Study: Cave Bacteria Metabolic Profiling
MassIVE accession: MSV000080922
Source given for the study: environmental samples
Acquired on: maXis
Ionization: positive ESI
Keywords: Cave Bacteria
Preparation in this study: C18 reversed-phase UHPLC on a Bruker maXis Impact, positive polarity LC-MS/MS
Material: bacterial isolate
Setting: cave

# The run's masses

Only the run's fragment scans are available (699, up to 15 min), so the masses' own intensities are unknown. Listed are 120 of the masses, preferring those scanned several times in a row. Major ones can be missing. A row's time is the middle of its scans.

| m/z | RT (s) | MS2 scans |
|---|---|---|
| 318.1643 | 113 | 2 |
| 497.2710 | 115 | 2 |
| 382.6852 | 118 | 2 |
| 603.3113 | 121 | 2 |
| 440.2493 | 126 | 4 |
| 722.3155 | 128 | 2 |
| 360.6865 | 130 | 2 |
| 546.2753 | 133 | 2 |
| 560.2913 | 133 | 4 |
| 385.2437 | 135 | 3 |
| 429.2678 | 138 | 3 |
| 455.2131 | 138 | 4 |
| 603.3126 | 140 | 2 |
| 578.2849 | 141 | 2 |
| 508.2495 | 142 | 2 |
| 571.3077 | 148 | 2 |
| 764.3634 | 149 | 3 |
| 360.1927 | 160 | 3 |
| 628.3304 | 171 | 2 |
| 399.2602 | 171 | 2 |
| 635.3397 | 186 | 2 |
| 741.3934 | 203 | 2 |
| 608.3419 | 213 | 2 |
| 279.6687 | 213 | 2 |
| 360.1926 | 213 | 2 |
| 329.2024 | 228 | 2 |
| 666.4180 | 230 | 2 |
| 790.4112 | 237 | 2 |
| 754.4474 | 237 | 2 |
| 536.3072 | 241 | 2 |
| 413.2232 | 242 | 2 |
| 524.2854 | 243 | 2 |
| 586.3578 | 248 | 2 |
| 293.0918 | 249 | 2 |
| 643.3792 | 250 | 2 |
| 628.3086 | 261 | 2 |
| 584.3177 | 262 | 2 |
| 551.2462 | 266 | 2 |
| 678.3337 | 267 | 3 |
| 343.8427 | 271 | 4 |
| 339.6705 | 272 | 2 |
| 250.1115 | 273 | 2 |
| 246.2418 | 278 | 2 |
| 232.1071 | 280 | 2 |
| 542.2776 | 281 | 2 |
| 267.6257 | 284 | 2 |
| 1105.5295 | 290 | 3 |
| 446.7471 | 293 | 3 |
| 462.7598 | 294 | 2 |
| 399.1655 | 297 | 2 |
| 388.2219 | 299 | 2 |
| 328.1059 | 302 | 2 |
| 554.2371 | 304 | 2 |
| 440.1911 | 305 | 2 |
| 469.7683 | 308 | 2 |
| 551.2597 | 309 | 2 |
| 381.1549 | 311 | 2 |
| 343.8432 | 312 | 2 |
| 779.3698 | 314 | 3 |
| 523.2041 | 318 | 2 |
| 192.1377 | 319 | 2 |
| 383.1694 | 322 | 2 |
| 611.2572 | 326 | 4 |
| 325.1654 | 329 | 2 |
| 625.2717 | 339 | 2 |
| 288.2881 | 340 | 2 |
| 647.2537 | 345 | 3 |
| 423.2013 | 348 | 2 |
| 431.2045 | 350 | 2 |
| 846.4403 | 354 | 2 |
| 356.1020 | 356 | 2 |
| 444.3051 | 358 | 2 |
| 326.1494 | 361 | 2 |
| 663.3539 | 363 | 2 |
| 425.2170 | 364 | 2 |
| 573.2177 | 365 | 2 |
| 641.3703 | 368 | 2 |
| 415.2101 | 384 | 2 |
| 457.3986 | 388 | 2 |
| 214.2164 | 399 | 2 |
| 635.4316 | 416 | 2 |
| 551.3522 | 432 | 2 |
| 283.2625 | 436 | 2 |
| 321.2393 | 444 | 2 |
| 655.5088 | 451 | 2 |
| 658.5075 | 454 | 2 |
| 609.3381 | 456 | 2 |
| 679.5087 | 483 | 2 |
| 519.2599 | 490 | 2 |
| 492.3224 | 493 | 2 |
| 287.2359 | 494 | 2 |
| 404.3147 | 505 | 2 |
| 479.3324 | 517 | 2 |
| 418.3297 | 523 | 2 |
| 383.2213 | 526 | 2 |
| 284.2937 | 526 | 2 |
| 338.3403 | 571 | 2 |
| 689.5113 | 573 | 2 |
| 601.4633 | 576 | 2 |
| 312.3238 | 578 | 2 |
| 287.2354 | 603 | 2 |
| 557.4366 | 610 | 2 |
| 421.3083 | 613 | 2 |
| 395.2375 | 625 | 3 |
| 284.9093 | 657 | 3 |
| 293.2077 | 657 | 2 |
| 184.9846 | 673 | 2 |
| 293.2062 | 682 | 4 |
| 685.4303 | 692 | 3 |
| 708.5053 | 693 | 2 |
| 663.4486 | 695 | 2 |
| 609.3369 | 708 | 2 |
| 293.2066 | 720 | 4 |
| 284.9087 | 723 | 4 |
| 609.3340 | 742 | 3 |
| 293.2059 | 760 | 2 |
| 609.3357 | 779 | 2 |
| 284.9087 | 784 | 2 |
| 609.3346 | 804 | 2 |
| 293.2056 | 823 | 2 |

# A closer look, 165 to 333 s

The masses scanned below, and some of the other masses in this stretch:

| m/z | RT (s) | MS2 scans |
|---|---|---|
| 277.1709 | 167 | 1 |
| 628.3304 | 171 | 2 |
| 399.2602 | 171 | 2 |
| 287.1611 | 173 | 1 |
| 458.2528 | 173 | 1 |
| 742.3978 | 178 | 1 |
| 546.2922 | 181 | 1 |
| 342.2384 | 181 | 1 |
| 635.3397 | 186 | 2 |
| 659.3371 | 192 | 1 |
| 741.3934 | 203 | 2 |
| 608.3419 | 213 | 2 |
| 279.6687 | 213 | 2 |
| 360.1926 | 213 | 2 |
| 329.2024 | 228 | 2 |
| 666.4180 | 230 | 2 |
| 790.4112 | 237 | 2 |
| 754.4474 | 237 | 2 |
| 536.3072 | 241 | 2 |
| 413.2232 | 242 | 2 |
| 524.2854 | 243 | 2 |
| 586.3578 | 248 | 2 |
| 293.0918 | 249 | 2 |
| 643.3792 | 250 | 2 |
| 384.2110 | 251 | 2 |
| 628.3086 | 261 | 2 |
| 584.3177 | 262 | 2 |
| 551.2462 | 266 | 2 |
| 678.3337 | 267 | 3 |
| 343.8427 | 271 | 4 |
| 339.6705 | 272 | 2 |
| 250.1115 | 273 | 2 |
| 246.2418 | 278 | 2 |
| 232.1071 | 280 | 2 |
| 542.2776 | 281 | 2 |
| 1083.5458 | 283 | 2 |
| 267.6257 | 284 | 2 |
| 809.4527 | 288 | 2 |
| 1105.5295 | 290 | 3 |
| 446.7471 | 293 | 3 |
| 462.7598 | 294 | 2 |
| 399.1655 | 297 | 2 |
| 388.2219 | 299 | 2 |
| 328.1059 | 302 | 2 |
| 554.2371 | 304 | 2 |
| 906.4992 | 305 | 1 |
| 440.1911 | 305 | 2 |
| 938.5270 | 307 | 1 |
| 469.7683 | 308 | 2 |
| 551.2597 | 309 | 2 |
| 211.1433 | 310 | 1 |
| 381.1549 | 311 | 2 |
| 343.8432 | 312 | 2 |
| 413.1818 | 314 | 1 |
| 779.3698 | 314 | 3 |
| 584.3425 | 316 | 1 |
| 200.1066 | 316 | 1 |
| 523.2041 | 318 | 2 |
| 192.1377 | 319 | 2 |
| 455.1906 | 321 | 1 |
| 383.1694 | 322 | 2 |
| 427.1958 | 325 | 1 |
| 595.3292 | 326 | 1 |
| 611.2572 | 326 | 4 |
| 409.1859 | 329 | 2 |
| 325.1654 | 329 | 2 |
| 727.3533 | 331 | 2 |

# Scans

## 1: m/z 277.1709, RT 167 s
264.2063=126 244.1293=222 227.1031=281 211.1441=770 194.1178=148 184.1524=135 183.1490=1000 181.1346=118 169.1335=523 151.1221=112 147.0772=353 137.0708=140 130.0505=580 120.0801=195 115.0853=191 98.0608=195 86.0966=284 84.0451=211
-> Low-mass fragments fit 115.0853 C5H11N2O+, 86.0966 C5H12N+, 84.0451 C4H6NO+. Commonly read as 86.0966 (leucine or isoleucine immonium), 84.0451 (glutamate or glutamine fragment), though other structures fit.

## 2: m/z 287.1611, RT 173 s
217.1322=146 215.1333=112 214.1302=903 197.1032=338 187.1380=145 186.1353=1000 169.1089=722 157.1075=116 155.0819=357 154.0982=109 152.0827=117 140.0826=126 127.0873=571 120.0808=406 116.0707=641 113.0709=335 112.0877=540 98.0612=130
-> Low-mass fragments fit 116.0707 C5H10NO2+. Formula candidates: C13H23N2O5+ 0.22.

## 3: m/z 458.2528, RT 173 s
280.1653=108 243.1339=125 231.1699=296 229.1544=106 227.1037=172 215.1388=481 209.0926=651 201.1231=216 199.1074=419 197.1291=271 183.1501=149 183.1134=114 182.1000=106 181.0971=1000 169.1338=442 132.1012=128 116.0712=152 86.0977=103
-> Low-mass fragments fit 116.0712 C5H10NO2+, 86.0977 C5H12N+.

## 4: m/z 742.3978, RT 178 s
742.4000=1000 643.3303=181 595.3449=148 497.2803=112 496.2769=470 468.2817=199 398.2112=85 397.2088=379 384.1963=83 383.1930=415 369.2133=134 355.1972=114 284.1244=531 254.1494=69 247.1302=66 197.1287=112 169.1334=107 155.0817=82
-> [M+H]+ of C33H55N7O12; a weak lead is CCC(C)C(NC(=O)C(CCC(=O)O)NC(=O)CNC(=O)C1CCCN1C(=O)C(N)C(C)C)C(=O)NC(C(=O)NC(CCC(=O)O)C(=O)O)C(C)C or something close to it. Estimated probability 0.62.

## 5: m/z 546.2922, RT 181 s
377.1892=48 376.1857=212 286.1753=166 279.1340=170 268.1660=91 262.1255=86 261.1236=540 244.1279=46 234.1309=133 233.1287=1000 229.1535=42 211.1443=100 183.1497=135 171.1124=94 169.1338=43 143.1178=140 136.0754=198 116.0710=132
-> [M+H]+ of C27H39N5O7; a weak lead is CC(N)C(=O)NC(C(=O)N1CCCC1C(=O)NC(Cc1ccc(O)cc1)C(=O)N1CCCC1C(=O)O)C(C)C or something close to it. Estimated probability 0.61.

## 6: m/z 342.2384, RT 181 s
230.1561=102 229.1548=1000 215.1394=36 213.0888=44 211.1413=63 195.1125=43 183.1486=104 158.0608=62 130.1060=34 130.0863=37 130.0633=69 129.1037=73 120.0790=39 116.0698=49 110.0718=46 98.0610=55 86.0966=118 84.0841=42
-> [M+H]+ of C17H31N3O4; probably diprotin A, CCC(C)C(N)C(=O)N1CCCC1C(=O)NC(C(=O)O)C(C)CC or a near isomer. Estimated probability 0.82.
Possible structures for C17H31N3O4 [M+H]+ (probability):
- diprotin A, CCC(C)C(N)C(=O)N1CCCC1C(=O)NC(C(=O)O)C(C)CC 0.15
- Leu-Pro-Ile, CCC(C)C(NC(=O)C1CCCN1C(=O)C(N)CC(C)C)C(=O)O 0.03
- something else 0.82

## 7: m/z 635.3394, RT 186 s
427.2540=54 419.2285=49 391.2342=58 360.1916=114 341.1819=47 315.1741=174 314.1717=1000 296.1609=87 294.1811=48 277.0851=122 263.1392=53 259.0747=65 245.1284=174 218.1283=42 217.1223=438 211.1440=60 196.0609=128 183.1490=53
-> Ion C30H47N6O9+, likely [M+H]+ of C30H46N6O9; structure open. Estimated probability 0.76.
Possible structures for C30H46N6O9 [M+H]+ (probability):
- CC(C)CC(NC(=O)C1CCCN1C(=O)C1CCC(=O)N1)C(=O)N1CCCC1C(=O)N1CCCC1C(=O)NC(C(=O)O)C(C)O (in silico) 0.10
- CCC(C)C(NC(=O)C1CCCN1C(=O)C1CCC(=O)N1)C(=O)N1CCCC1C(=O)N1CCCC1C(=O)NC(C(=O)O)C(C)O (in silico) 0.03
- something else 0.87

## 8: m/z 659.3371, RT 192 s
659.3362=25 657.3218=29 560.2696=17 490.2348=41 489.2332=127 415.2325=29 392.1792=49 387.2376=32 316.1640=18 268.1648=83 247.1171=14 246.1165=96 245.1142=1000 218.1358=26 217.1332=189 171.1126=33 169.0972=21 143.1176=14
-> [M+H]+ of C32H46N6O9; probably CC(NC(=O)C(N)C(C)C)C(=O)N1CCCC1C(=O)NC(Cc1ccccc1)C(=O)N1CCCC1C(=O)NC(CCC(=O)O)C(=O)O or a near isomer. Estimated probability 0.80.

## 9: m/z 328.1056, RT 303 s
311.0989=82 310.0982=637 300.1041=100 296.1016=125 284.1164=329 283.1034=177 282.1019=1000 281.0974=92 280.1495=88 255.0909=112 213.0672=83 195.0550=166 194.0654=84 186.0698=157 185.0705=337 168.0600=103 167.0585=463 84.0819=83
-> Neutral losses: CO2 to 284.1164, CH2O2 to 282.1019. Ion C20H14N3O2+, likely [M+H]+ of C20H13N3O2; structure open. Estimated probability 0.80.
Possible structures for C20H13N3O2 [M+H]+ (probability):
- 1-(1H-indol-3-yl)-9H-pyrido[3,4-b]indole-3-carboxylic acid, O=C(O)c1cc2c([nH]c3ccccc32)c(-c2c[nH]c3ccccc23)n1 0.45
- Bisindolylmaleimide, O=C1N=C(O)C(c2c[nH]c3ccccc23)=C1c1c[nH]c2ccccc12 0.03
- something else 0.52

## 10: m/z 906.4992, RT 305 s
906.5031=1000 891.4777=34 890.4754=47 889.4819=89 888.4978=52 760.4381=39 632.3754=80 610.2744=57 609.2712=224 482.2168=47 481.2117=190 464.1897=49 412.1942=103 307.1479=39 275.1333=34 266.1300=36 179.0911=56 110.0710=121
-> Neutral losses: C6H10O4 to 760.4381. [M+H]+ of C41H67N11O12; a weak lead is CC(C)CCCCCCCCCC(=O)NC(C(=O)NCC(=O)NC(C)C(=O)NC1COC(=O)C(CCC(N)=O)NC(=O)C(CCC(N)=O)NC(=O)C(Cc2cnc[nH]2)NC1=O)C(C)O or something close to it. Estimated probability 0.51.

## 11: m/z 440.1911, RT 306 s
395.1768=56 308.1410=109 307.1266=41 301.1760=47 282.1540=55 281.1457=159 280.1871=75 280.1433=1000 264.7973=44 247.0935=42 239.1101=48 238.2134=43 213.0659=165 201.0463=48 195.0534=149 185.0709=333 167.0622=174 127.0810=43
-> Ion C22H26N5O5+, likely [M+H]+ of C22H25N5O5; structure open. This scan alone may not settle the call. Estimated probability 0.74.
Possible structures for C22H25N5O5 [M+H]+ (probability):
- CC(C)CC(NC(=O)c1cc2c(cn1)[nH]c1ccccc12)C(=O)NC(CC(N)=O)C(=O)O (in silico) 0.13
- something else 0.87

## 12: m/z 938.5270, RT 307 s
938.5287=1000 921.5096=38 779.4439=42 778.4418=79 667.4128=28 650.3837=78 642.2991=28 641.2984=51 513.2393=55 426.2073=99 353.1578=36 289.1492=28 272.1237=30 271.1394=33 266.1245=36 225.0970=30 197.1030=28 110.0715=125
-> Ion C42H72N11O13+, likely [M+H]+ of C42H71N11O13; structure open. Estimated probability 0.83. Likely class: Polypeptides.
Possible structures for C42H71N11O13 [M+H]+ (probability):
- CCCCCCCCCCCCCC(=O)NC(CO)C(=O)NCC(=O)NC(C)C(=O)NC(CO)C(=O)NC(Cc1cnc[nH]1)C(=O)NC(CCC(N)=O)C(=O)NC(CCC(N)=O)C(=O)OC (in silico) 0.10
- something else 0.90

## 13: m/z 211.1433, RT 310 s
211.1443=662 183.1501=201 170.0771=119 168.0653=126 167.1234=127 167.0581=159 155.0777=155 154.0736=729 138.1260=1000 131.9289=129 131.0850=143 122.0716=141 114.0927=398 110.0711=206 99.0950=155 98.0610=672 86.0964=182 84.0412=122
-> Neutral losses: CO to 183.1501. [M+H]+ of C11H18N2O2; a weak lead is Cyclo(proline-leucine), CC(C)CC1NC(=O)C2CCCN2C1=O or something close to it. Estimated probability 0.57.

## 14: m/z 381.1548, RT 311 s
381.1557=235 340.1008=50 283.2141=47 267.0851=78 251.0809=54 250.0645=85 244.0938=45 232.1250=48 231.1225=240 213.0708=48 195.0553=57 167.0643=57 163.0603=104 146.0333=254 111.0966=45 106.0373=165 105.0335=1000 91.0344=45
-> Formula candidates: C20H21N4O4+ 0.48.

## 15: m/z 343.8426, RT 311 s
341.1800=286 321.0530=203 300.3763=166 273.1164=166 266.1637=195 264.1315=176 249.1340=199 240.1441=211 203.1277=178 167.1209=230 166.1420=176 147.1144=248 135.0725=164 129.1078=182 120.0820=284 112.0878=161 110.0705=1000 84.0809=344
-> Low-mass fragments fit 84.0809 C5H10N+. Commonly read as 84.0809 (lysine or pipecolate immonium), though other structures fit.

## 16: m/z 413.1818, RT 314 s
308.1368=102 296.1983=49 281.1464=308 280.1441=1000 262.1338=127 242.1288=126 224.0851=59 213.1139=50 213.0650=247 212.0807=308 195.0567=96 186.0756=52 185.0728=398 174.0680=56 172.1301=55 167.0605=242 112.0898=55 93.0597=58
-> Ion C21H25N4O5+, likely [M+H]+ of C21H24N4O5; structure open. Estimated probability 0.75.

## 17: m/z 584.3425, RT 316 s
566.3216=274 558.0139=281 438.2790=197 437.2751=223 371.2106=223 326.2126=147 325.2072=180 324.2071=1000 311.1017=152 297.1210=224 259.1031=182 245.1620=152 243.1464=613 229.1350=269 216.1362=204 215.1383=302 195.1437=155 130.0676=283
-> No confident match or formula.

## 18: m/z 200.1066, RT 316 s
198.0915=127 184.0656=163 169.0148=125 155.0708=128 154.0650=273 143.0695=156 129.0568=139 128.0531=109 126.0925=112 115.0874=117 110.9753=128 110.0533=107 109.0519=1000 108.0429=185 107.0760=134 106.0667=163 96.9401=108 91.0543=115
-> Neutral losses: C2H6O to 154.0650. Ion C13H14NO+, likely [M+H]+ of C13H13NO; structure open. Estimated probability 0.87.
Possible structures for C13H13NO [M+H]+ (probability):
- p-(p-Toluidino)phenol, Cc1ccc(Nc2ccc(O)cc2)cc1 0.21
- something else 0.79

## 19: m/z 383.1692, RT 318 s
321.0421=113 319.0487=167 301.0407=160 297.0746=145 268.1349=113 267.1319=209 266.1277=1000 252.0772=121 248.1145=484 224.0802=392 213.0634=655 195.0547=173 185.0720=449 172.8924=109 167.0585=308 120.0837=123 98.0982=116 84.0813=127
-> [M+H]+ of C20H22N4O4; a weak lead is CC(NC(=O)C(NC(=O)c1cc2c(cn1)[nH]c1ccccc12)C(C)C)C(=O)O or something close to it. Estimated probability 0.60. Likely class: Carboxylic acids and derivatives. This scan alone may not settle the call.

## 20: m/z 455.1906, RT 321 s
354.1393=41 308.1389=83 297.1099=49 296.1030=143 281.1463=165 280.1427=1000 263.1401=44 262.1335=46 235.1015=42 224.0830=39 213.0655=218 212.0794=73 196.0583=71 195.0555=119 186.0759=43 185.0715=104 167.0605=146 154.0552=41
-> Best ion formula, uncertain: C23H27N4O6+. Estimated probability 0.53.

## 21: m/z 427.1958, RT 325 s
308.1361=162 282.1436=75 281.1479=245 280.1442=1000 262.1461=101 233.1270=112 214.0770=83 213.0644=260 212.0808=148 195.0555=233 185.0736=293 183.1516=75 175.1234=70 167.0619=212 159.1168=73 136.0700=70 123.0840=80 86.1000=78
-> Ion C22H27N4O5+, likely [M+H]+ of C22H26N4O5; structure open. This scan alone may not settle the call. Estimated probability 0.85.
Possible structures for C22H26N4O5 [M+H]+ (probability):
- CC(C)CC(NC(=O)c1cc2c(cn1)[nH]c1ccccc12)C(=O)NC(C(=O)O)C(C)O 0.28
- CCC(C)C(NC(=O)c1cc2c(cn1)[nH]c1ccccc12)C(=O)NC(C(=O)O)C(C)O 0.24
- something else 0.48

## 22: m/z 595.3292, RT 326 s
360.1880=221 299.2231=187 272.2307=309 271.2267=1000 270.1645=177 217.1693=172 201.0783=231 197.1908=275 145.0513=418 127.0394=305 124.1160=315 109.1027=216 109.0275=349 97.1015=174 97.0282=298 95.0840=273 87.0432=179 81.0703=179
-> Neutral losses: C12H20O10 to 271.2267. Low-mass fragments fit 109.1027 C8H13+, 97.1015 C7H13+, 87.0432 C4H7O2+.

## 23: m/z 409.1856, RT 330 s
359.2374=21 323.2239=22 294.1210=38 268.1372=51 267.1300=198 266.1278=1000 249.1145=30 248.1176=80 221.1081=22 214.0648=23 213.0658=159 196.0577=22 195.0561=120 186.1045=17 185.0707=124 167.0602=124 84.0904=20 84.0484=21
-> [M+H]+ of C22H24N4O4; a weak lead is CC(C)C(NC(=O)c1cc2c(cn1)[nH]c1ccccc12)C(=O)N1CCCC1C(=O)O or something close to it. Estimated probability 0.61.

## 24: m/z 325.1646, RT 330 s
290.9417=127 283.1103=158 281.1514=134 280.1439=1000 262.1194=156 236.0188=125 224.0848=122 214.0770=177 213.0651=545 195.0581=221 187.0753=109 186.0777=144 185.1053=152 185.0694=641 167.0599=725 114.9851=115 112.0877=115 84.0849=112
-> Neutral losses: CH3NO to 280.1439. Ion C18H21N4O2+, likely [M+H]+ of C18H20N4O2; structure open. This scan alone may not settle the call. Estimated probability 0.78.

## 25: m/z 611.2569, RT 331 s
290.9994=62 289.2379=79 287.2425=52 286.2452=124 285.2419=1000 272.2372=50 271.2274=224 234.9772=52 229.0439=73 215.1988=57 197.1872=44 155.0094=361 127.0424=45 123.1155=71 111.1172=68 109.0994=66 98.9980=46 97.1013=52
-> Low-mass fragments fit 111.1172 C8H15+, 97.1013 C7H13+.

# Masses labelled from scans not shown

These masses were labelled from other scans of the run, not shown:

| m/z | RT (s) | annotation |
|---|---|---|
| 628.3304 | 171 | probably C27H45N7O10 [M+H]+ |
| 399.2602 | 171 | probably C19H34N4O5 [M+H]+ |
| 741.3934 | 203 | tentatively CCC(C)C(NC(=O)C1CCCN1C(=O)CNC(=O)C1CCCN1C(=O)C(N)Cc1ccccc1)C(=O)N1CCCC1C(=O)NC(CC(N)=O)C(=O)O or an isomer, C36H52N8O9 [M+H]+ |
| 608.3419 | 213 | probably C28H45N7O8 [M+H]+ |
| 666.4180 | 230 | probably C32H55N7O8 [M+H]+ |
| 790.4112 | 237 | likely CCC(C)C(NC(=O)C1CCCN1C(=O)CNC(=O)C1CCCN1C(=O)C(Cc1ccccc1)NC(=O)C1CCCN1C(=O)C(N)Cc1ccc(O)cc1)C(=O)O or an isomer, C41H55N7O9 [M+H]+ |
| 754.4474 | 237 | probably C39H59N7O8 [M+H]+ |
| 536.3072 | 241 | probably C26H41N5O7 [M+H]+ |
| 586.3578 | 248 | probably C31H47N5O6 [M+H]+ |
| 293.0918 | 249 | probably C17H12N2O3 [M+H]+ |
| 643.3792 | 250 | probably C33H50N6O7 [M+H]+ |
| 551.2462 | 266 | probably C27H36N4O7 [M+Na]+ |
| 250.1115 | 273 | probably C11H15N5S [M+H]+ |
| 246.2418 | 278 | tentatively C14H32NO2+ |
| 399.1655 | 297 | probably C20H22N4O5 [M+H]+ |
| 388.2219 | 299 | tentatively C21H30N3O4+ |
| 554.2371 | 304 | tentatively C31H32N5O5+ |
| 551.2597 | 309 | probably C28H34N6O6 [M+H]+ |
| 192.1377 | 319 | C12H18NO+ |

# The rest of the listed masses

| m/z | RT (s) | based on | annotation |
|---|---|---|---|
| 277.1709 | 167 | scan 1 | unknown |
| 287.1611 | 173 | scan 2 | unknown |
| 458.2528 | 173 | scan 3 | unknown |
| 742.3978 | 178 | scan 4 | tentatively CCC(C)C(NC(=O)C(CCC(=O)O)NC(=O)CNC(=O)C1CCCN1C(=O)C(N)C(C)C)C(=O)NC(C(=O)NC(CCC(=O)O)C(=O)O)C(C)C or an isomer, C33H55N7O12 [M+H]+ |
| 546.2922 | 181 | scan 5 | tentatively CC(N)C(=O)NC(C(=O)N1CCCC1C(=O)NC(Cc1ccc(O)cc1)C(=O)N1CCCC1C(=O)O)C(C)C or an isomer, C27H39N5O7 [M+H]+ |
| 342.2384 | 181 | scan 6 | likely diprotin A or an isomer, C17H31N3O4 [M+H]+ |
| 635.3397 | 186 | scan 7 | probably C30H46N6O9 [M+H]+ |
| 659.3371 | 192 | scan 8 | likely CC(NC(=O)C(N)C(C)C)C(=O)N1CCCC1C(=O)NC(Cc1ccccc1)C(=O)N1CCCC1C(=O)NC(CCC(=O)O)C(=O)O or an isomer, C32H46N6O9 [M+H]+ |
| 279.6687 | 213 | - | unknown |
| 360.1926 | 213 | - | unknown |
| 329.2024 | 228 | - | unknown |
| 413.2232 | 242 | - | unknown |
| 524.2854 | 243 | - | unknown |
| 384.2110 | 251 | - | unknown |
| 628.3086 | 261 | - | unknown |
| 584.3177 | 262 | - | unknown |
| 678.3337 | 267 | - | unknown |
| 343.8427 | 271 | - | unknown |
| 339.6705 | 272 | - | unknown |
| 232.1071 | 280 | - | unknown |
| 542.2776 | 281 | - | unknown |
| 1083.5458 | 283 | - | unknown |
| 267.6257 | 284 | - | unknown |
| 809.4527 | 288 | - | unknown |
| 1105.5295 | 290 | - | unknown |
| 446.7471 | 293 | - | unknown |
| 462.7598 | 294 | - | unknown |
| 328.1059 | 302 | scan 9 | probably C20H13N3O2 [M+H]+ |
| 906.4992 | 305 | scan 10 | tentatively CC(C)CCCCCCCCCC(=O)NC(C(=O)NCC(=O)NC(C)C(=O)NC1COC(=O)C(CCC(N)=O)NC(=O)C(CCC(N)=O)NC(=O)C(Cc2cnc[nH]2)NC1=O)C(C)O or an isomer, C41H67N11O12 [M+H]+ |
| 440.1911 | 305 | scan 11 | probably C22H25N5O5 [M+H]+ |
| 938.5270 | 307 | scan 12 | probably C42H71N11O13 [M+H]+ |
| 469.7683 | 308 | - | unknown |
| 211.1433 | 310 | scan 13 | tentatively Cyclo(proline-leucine) or an isomer, C11H18N2O2 [M+H]+ |
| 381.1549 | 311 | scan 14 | unknown |
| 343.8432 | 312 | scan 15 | unknown |
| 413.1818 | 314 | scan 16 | probably C21H24N4O5 [M+H]+ |
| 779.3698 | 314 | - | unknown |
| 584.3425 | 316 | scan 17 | unknown |
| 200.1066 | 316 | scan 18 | probably C13H13NO [M+H]+ |
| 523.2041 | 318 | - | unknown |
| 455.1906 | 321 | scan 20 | tentatively C23H27N4O6+ |
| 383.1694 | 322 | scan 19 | tentatively CC(NC(=O)C(NC(=O)c1cc2c(cn1)[nH]c1ccccc12)C(C)C)C(=O)O or an isomer, C20H22N4O4 [M+H]+ |
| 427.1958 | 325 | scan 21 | probably C22H26N4O5 [M+H]+ |
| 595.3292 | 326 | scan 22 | unknown |
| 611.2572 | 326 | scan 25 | unknown |
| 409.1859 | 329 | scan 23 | tentatively CC(C)C(NC(=O)c1cc2c(cn1)[nH]c1ccccc12)C(=O)N1CCCC1C(=O)O or an isomer, C22H24N4O4 [M+H]+ |
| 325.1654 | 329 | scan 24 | probably C18H20N4O2 [M+H]+ |
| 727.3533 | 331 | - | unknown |